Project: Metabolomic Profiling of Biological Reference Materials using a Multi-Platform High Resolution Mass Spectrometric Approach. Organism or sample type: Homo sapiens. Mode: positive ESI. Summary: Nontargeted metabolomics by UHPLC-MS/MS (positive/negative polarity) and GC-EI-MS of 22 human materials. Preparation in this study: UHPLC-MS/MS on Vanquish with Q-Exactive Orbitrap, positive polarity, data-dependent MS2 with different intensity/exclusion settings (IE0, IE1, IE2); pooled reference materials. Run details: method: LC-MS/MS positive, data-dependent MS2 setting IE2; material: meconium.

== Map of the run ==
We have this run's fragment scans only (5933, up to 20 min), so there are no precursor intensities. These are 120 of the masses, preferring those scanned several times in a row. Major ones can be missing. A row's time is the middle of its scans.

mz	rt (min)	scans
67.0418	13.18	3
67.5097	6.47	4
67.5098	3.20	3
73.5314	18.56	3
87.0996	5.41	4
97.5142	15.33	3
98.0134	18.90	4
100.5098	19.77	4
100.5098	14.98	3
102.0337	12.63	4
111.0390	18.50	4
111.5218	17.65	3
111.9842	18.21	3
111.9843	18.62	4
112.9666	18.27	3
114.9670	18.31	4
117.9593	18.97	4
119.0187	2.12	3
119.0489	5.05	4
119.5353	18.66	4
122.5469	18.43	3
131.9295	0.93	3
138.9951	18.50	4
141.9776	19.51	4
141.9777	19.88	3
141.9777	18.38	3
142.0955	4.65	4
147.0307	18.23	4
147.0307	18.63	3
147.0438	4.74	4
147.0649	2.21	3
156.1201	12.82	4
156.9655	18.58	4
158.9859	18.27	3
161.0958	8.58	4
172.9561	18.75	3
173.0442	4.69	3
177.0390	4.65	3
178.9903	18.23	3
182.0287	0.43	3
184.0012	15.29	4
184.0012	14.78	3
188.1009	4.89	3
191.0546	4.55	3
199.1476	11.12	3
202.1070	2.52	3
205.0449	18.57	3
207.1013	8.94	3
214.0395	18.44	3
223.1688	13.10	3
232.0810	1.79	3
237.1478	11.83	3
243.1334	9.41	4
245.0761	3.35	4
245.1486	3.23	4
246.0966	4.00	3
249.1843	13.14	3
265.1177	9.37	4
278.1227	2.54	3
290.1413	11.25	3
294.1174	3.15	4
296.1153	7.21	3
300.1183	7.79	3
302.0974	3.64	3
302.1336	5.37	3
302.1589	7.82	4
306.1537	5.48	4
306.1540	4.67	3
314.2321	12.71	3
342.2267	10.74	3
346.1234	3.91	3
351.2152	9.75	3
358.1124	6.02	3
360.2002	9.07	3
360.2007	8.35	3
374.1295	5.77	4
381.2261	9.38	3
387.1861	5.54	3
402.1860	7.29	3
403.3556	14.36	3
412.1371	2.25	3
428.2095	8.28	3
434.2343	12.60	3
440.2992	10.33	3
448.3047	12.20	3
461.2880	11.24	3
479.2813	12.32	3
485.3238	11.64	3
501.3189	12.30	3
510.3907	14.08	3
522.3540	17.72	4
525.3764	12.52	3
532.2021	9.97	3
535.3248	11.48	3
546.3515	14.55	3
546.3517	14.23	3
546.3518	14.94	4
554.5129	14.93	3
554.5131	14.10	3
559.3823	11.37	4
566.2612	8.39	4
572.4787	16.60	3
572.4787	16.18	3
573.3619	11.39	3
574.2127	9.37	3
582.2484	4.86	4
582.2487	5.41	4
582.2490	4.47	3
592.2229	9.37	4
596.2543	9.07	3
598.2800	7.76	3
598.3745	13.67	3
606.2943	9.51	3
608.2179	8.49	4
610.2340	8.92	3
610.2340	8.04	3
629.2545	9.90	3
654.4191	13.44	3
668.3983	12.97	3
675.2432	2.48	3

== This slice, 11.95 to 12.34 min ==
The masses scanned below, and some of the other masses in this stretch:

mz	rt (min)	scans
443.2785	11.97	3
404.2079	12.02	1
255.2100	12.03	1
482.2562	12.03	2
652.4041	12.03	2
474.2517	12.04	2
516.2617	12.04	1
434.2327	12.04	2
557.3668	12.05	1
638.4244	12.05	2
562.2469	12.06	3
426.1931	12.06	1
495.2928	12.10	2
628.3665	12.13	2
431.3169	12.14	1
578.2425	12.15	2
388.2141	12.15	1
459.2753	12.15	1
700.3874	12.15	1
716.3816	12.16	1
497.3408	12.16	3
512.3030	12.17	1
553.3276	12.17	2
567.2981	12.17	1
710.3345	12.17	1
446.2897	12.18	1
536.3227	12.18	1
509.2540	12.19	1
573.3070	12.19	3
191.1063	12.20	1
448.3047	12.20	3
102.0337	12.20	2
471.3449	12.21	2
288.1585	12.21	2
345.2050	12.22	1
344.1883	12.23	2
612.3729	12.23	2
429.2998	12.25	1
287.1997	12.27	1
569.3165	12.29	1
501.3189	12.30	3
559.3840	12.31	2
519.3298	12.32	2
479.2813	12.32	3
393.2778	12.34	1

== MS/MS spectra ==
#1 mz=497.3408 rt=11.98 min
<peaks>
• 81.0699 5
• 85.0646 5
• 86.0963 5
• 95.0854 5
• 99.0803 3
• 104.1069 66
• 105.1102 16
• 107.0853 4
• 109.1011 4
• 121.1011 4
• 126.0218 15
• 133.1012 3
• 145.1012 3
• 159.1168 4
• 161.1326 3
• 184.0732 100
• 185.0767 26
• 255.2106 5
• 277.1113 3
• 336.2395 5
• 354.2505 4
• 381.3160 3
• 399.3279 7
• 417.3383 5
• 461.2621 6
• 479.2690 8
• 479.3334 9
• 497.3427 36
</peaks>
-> Ion formula probably C24H51NO7P+. The selected precursor is its M+1 isotope peak. (p = 0.85)

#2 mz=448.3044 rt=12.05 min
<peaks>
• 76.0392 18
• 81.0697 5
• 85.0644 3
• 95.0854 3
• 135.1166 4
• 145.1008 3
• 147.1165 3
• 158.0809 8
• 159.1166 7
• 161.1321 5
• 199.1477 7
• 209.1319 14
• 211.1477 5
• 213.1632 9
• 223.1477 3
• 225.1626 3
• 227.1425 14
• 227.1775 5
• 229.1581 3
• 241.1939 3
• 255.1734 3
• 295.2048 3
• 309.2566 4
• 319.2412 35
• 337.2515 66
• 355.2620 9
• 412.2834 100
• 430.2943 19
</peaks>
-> C26H43NO6, seen as [M+H-H2O]+. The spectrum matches glycocholic acid, CC(CCC(=O)NCC(=O)O)C1CCC2C3C(O)CC4CC(O)CCC4(C)C3CC(O)C12C (MSI level 2).
Assigned peaks: 76.0392 = C2H6NO2+; 81.0697 = C6H9+; 85.0644 = C5H9O+; 95.0854 = C7H11+; 135.1166 = C10H15+; 145.1008 = C11H13+; 147.1165 = C11H15+; 158.0809 = C7H12NO3+ (piece *C(C)CCC(=O)NCC(=O)O); 159.1166 = C12H15+; 161.1321 = C12H17+; 199.1477 = C15H19+; 209.1319 = C16H17+; 211.1477 = C16H19+; 213.1632 = C16H21+; 223.1477 = C17H19+; 225.1626 = C17H21+; 227.1425 = C16H19O+; 229.1581 = C16H21O+; 241.1939 = C18H25+; 309.2566 = C23H33+; 319.2412 = C24H31+; 337.2515 = C24H33O+; 355.2620 = C24H35O2+ loss of C2H7NO3; 412.2834 = C26H38NO3+ loss of 2 H2O; 430.2943 = C26H40NO4+ loss of H2O

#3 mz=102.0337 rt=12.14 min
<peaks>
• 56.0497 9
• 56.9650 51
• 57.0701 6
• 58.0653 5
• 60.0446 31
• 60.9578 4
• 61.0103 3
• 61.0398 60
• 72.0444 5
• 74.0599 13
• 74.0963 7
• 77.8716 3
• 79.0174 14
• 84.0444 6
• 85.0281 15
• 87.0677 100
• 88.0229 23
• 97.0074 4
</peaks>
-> No annotation.

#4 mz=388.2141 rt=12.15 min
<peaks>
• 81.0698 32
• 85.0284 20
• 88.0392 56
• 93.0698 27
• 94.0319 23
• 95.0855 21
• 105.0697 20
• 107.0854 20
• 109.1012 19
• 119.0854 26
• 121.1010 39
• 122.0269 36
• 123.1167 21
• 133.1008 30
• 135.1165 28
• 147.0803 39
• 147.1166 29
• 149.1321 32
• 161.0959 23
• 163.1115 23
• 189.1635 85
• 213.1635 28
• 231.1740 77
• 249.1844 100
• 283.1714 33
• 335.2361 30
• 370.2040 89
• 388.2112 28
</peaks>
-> Ion C19H34NO5S+, likely [M+H]+ of C19H33NO5S; structure open. (p = 0.95).
Assigned peaks: 81.0698 = C6H9+; 85.0284 = C4H5O2+; 88.0392 = C3H6NO2+; 93.0698 = C7H9+; 94.0319 = C2H8NOS+; 95.0855 = C7H11+; 105.0697 = C8H9+; 107.0854 = C8H11+; 109.1012 = C8H13+; 119.0854 = C9H11+; 121.1010 = C9H13+; 122.0269 = C3H8NO2S+; 123.1167 = C9H15+; 133.1008 = C10H13+; 135.1165 = C10H15+; 147.0803 = C10H11O+; 147.1166 = C11H15+; 149.1321 = C11H17+; 161.0959 = C11H13O+; 163.1115 = C11H15O+; 189.1635 = C14H21+; 213.1635 = C16H21+; 231.1740 = C16H23O+; 249.1844 = C16H25O2+; 283.1714 = C16H27O2S+; 370.2040 = C19H32NO4S+ loss of H2O; 388.2112 = C19H34NO5S+ (precursor)

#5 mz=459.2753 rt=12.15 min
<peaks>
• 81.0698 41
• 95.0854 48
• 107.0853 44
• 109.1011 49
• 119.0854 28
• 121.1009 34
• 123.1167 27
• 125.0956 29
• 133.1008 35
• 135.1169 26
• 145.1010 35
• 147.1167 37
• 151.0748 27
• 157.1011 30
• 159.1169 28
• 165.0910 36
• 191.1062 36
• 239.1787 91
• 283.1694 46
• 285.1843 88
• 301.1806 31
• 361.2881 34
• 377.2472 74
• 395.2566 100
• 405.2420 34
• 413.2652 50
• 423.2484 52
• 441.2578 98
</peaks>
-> Ion formula probably C27H39O6+. Another ion of the same compound would help confirm this. (p = 0.79).
Assigned peaks: 81.0698 = C6H9+; 95.0854 = C7H11+; 107.0853 = C8H11+; 109.1011 = C8H13+; 119.0854 = C9H11+; 121.1009 = C9H13+; 123.1167 = C9H15+; 125.0956 = C8H13O+; 133.1008 = C10H13+; 135.1169 = C10H15+; 145.1010 = C11H13+; 147.1167 = C11H15+; 151.0748 = C9H11O2+; 157.1011 = C12H13+; 159.1169 = C12H15+; 165.0910 = C10H13O2+; 191.1062 = C12H15O2+; 239.1787 = C18H23+; 283.1694 = C19H23O2+; 285.1843 = C19H25O2+; 301.1806 = C19H25O3+; 377.2472 = C26H33O2+; 395.2566 = C26H35O3+ loss of CH2O2 + H2O; 405.2420 = C27H33O3+ loss of 3 H2O

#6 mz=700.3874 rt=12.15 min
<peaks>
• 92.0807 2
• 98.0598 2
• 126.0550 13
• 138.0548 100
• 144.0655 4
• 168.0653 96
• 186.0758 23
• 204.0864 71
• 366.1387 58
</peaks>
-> Ion formula probably C35H58NO13+. (p = 0.66).
Assigned peaks: 126.0550 = C6H8NO2+; 138.0548 = C7H8NO2+; 168.0653 = C8H10NO3+; 186.0758 = C8H12NO4+; 204.0864 = C8H14NO5+; 366.1387 = C14H24NO10+

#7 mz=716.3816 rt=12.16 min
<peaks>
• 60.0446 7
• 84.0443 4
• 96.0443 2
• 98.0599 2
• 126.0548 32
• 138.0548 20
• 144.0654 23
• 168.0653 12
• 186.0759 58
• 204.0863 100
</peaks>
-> Ion formula probably C35H58NO14+. (p = 0.74).
Assigned peaks: 60.0446 = C2H6NO+; 126.0548 = C6H8NO2+; 138.0548 = C7H8NO2+; 144.0654 = C6H10NO3+; 168.0653 = C8H10NO3+; 186.0759 = C8H12NO4+; 204.0863 = C8H14NO5+

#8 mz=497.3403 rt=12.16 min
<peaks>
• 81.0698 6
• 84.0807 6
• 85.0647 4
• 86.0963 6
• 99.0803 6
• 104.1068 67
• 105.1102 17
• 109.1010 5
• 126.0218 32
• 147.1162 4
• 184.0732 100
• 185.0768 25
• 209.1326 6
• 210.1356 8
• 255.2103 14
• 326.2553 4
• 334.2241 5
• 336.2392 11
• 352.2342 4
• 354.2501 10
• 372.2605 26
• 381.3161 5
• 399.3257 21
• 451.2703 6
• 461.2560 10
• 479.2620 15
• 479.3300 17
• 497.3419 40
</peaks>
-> Ion formula probably C24H51NO7P+. (p = 0.89) Class: Glycerophospholipids. The selected precursor is its M+1 isotope peak.

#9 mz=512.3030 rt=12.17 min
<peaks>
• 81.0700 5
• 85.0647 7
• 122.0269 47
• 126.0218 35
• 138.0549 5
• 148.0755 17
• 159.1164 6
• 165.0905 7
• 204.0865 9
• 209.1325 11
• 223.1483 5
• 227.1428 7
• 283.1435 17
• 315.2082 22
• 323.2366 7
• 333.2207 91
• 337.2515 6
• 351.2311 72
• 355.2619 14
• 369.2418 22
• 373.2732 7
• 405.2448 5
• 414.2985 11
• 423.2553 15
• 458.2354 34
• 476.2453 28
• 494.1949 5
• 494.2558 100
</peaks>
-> Low-mass fragments fit 159.1164 C12H15+, 138.0549 C7H8NO2+, 85.0647 C5H9O+, 81.0700 C6H9+.

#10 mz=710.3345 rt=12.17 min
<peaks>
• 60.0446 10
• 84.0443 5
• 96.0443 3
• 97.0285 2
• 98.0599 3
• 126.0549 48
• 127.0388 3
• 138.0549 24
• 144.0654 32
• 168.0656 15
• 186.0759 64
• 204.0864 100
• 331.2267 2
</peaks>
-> Ion formula probably C33H53NNaO14+. Another ion of the same compound would help confirm this. (p = 0.63).
Assigned peaks: 60.0446 = C2H6NO+; 84.0443 = C4H6NO+; 126.0549 = C6H8NO2+; 138.0549 = C7H8NO2+; 144.0654 = C6H10NO3+; 168.0656 = C8H10NO3+; 186.0759 = C8H12NO4+; 204.0864 = C8H14NO5+

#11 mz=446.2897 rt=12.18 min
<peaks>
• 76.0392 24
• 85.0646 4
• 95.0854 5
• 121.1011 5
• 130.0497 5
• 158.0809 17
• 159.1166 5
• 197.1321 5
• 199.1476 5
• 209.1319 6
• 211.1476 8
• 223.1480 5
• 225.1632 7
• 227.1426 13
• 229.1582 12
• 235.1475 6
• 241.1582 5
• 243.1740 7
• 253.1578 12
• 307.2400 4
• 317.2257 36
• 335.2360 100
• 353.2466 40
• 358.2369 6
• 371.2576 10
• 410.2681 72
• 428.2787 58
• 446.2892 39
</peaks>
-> [M+H-H2O]+ of C26H41NO6; a weak lead is 7-oxo-glycodeoxycholate, CC(CCC(=O)NCC(=O)O)C1CCC2C3C(=O)CC4CC(O)CCC4(C)C3CC(O)C12C or something close to it. (p = 0.52).
Possible structures for C26H41NO6 [M+H-H2O]+ (probability): 7-oxo-glycodeoxycholate, CC(CCC(=O)NCC(=O)O)C1CCC2C3C(=O)CC4CC(O)CCC4(C)C3CC(O)C12C, p=25%; not listed, p=75%
Assigned peaks: 76.0392 = C2H6NO2+; 85.0646 = C5H9O+; 95.0854 = C7H11+; 121.1011 = C9H13+; 130.0497 = C5H8NO3+; 158.0809 = C7H12NO3+; 159.1166 = C12H15+; 197.1321 = C15H17+; 199.1476 = C15H19+; 209.1319 = C16H17+; 211.1476 = C16H19+; 223.1480 = C17H19+; 225.1632 = C17H21+; 227.1426 = C16H19O+; 229.1582 = C16H21O+; 235.1475 = C18H19+; 241.1582 = C17H21O+; 243.1740 = C17H23O+; 253.1578 = C18H21O+; 317.2257 = C24H29+; 335.2360 = C24H31O+; 353.2466 = C24H33O2+ loss of C2H7NO3; 358.2369 = C22H32NO3+ loss of C4H8O2; 371.2576 = C24H35O3+ loss of C2H5NO2; 410.2681 = C26H36NO3+ loss of 2 H2O; 428.2787 = C26H38NO4+ loss of H2O; 446.2892 = C26H40NO5+ (precursor)

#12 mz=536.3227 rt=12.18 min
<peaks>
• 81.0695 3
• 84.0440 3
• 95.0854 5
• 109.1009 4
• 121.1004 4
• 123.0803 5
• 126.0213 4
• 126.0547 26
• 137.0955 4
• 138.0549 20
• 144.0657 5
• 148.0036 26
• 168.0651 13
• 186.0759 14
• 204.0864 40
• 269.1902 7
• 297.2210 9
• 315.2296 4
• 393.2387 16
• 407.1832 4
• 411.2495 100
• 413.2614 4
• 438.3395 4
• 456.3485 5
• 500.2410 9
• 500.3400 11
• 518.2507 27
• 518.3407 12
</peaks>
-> Low-mass fragments fit 168.0651 C8H10NO3+, 138.0549 C7H8NO2+, 126.0547 C6H8NO2+, 123.0803 C8H11O+.

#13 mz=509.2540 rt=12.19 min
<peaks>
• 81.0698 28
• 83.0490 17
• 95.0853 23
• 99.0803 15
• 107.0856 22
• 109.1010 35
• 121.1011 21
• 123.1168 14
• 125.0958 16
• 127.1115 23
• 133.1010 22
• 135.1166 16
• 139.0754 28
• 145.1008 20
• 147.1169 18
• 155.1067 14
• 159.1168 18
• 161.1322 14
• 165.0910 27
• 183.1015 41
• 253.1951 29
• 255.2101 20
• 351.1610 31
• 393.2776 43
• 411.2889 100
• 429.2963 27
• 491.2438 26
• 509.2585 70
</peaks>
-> Candidate ion formulas, none certain: C27H41O7S+, score 0.10. Neutral losses: H2O to 491.2438, SO3 to 429.2963. Low-mass fragments fit 165.0910 C10H13O2+, 161.1322 C12H17+, 159.1168 C12H15+, 155.1067 C9H15O2+, 147.1169 C11H15+, 145.1008 C11H13+, 139.0754 C8H11O2+, 135.1166 C10H15+, 133.1010 C10H13+, 127.1115 C8H15O+, 125.0958 C8H13O+, 123.1168 C9H15+, 121.1011 C9H13+, 109.1010 C8H13+, 107.0856 C8H11+, 99.0803 C6H11O+, 95.0853 C7H11+, 83.0490 C5H7O+, 81.0698 C6H9+.

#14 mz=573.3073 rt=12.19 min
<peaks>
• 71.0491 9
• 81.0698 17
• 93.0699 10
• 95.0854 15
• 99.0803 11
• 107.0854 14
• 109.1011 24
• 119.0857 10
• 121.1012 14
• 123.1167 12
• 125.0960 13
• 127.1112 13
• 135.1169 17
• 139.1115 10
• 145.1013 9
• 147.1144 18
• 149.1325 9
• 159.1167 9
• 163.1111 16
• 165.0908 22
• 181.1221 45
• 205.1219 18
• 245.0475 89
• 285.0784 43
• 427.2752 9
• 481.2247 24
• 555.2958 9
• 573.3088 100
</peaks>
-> Candidate ion formulas, none certain: C28H46N4NaO5S+, score 0.20. Low-mass fragments fit 159.1167 C12H15+, 149.1325 C11H17+, 145.1013 C11H13+, 139.1115 C9H15O+, 135.1169 C10H15+, 127.1112 C8H15O+, 125.0960 C8H13O+, 123.1167 C9H15+, 121.1012 C9H13+, 119.0857 C9H11+, 109.1011 C8H13+, 107.0854 C8H11+, 99.0803 C6H11O+, 95.0854 C7H11+, 93.0699 C7H9+, 81.0698 C6H9+, 71.0491 C4H7O+.

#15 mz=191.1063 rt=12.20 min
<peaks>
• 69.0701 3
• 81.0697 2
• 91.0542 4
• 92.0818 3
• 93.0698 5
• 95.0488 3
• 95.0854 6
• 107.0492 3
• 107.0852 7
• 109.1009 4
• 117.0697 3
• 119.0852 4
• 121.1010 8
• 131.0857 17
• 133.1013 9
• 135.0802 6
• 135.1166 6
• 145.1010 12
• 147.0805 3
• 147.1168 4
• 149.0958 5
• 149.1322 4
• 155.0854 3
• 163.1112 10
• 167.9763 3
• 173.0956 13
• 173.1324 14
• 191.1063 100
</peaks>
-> Ion C12H15O2+, likely [M+H]+ of C12H14O2; structure open. (p = 0.73).
Possible structures for C12H14O2 [M+H]+ (probability): Ligustilide, CCCC=C1OC(=O)C2=C1CCC=C2, p=10%; not listed, p=90%
Assigned peaks: 69.0701 = C5H9+; 81.0697 = C6H9+; 91.0542 = C7H7+; 93.0698 = C7H9+ loss of C5H6O2; 95.0488 = C6H7O+ loss of C6H8O; 95.0854 = C7H11+ loss of C5H4O2; 107.0492 = C7H7O+ loss of C5H8O; 107.0852 = C8H11+ loss of C4H4O2; 109.1009 = C8H13+ loss of C4H2O2; 117.0697 = C9H9+ loss of C3H6O2; 119.0852 = C9H11+ loss of C3H4O2; 121.1010 = C9H13+ loss of C3H2O2; 131.0857 = C10H11+ loss of C2H4O2; 133.1013 = C10H13+ loss of C2H2O2; 135.0802 = C9H11O+ loss of C3H4O; 135.1166 = C10H15+ loss of C2O2; 145.1010 = C11H13+ loss of CH2O2; 147.0805 = C10H11O+ loss of C2H4O; 147.1168 = C11H15+ loss of CO2; 149.0958 = C10H13O+ loss of C2H2O; 155.0854 = C12H11+ loss of 2 H2O; 163.1112 = C11H15O+ loss of CO; 173.0956 = C12H13O+ loss of H2O; 191.1063 = C12H15O2+ (precursor)

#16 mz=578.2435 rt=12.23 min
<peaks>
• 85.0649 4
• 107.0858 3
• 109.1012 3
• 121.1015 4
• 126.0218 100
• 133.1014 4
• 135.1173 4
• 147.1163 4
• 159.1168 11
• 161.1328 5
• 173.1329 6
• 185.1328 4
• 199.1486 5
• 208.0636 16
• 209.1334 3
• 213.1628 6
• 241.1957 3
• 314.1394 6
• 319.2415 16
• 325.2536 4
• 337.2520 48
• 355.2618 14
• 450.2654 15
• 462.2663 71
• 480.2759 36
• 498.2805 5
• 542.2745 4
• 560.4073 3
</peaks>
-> The ion is C26H44NO9S2+. (p = 1.00).
Assigned peaks: 85.0649 = C5H9O+; 121.1015 = C9H13+; 126.0218 = C2H8NO3S+; 159.1168 = C12H15+; 161.1328 = C12H17+; 173.1329 = C13H17+; 199.1486 = C15H19+; 208.0636 = C7H14NO4S+; 213.1628 = C16H21+; 319.2415 = C24H31+; 337.2520 = C24H33O+; 355.2618 = C24H35O2+; 450.2654 = C25H40NO4S+; 480.2759 = C26H42NO5S+ loss of H2O4S

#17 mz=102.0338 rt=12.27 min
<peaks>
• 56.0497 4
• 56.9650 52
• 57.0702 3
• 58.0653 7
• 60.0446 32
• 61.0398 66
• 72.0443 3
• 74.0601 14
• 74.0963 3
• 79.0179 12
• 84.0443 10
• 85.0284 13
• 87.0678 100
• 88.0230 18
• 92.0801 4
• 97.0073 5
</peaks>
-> Unassigned.

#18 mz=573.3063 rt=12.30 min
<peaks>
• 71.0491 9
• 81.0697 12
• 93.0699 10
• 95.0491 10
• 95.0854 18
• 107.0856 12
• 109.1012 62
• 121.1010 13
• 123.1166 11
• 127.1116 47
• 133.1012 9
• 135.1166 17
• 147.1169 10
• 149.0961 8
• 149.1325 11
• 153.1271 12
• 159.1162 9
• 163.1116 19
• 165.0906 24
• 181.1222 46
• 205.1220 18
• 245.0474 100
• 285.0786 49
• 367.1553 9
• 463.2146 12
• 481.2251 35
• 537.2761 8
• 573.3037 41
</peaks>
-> Candidate ion formulas, none certain: C33H41N4O5+, score 0.10. Low-mass fragments fit 163.1116 C11H15O+, 159.1162 C12H15+, 153.1271 C10H17O+, 149.1325 C11H17+, 149.0961 C10H13O+, 147.1169 C11H15+, 135.1166 C10H15+, 133.1012 C10H13+, 127.1116 C8H15O+, 123.1166 C9H15+, 121.1010 C9H13+, 109.1012 C8H13+, 107.0856 C8H11+, 95.0854 C7H11+, 95.0491 C6H7O+, 93.0699 C7H9+, 81.0697 C6H9+, 71.0491 C4H7O+.

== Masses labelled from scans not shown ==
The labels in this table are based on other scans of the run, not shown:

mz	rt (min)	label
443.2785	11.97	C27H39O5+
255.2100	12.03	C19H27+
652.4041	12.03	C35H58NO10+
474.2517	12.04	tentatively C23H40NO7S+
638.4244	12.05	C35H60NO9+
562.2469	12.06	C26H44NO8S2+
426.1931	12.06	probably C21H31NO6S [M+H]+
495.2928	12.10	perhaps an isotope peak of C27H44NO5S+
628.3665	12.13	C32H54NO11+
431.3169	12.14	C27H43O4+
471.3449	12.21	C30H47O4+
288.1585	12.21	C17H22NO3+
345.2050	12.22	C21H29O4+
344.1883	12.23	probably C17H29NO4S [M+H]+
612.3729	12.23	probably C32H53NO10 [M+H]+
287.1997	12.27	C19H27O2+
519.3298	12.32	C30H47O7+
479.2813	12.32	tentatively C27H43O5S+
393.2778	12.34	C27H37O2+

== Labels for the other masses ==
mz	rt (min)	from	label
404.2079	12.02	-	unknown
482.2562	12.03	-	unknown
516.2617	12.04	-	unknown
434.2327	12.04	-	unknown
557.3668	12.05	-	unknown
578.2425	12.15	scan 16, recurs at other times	C26H44NO9S2+ (perhaps background, or a peak's tail)
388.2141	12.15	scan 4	probably C19H33NO5S [M+H]+
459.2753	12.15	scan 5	tentatively C27H39O6+
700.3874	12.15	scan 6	tentatively C35H58NO13+
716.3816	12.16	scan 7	tentatively C35H58NO14+
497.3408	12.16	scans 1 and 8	perhaps an isotope peak of C24H51NO7P+
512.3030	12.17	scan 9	unknown
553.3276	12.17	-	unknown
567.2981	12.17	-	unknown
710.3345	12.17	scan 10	tentatively C33H53NNaO14+
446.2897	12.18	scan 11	tentatively 7-oxo-glycodeoxycholate or an isomer, C26H41NO6 [M+H-H2O]+
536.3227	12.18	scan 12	unknown
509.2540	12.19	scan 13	unknown
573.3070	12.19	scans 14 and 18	unknown
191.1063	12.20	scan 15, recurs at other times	probably C12H14O2 [M+H]+ (perhaps background, or a peak's tail)
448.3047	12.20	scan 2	putatively glycocholic acid, C26H43NO6 [M+H-H2O]+
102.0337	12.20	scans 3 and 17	unknown
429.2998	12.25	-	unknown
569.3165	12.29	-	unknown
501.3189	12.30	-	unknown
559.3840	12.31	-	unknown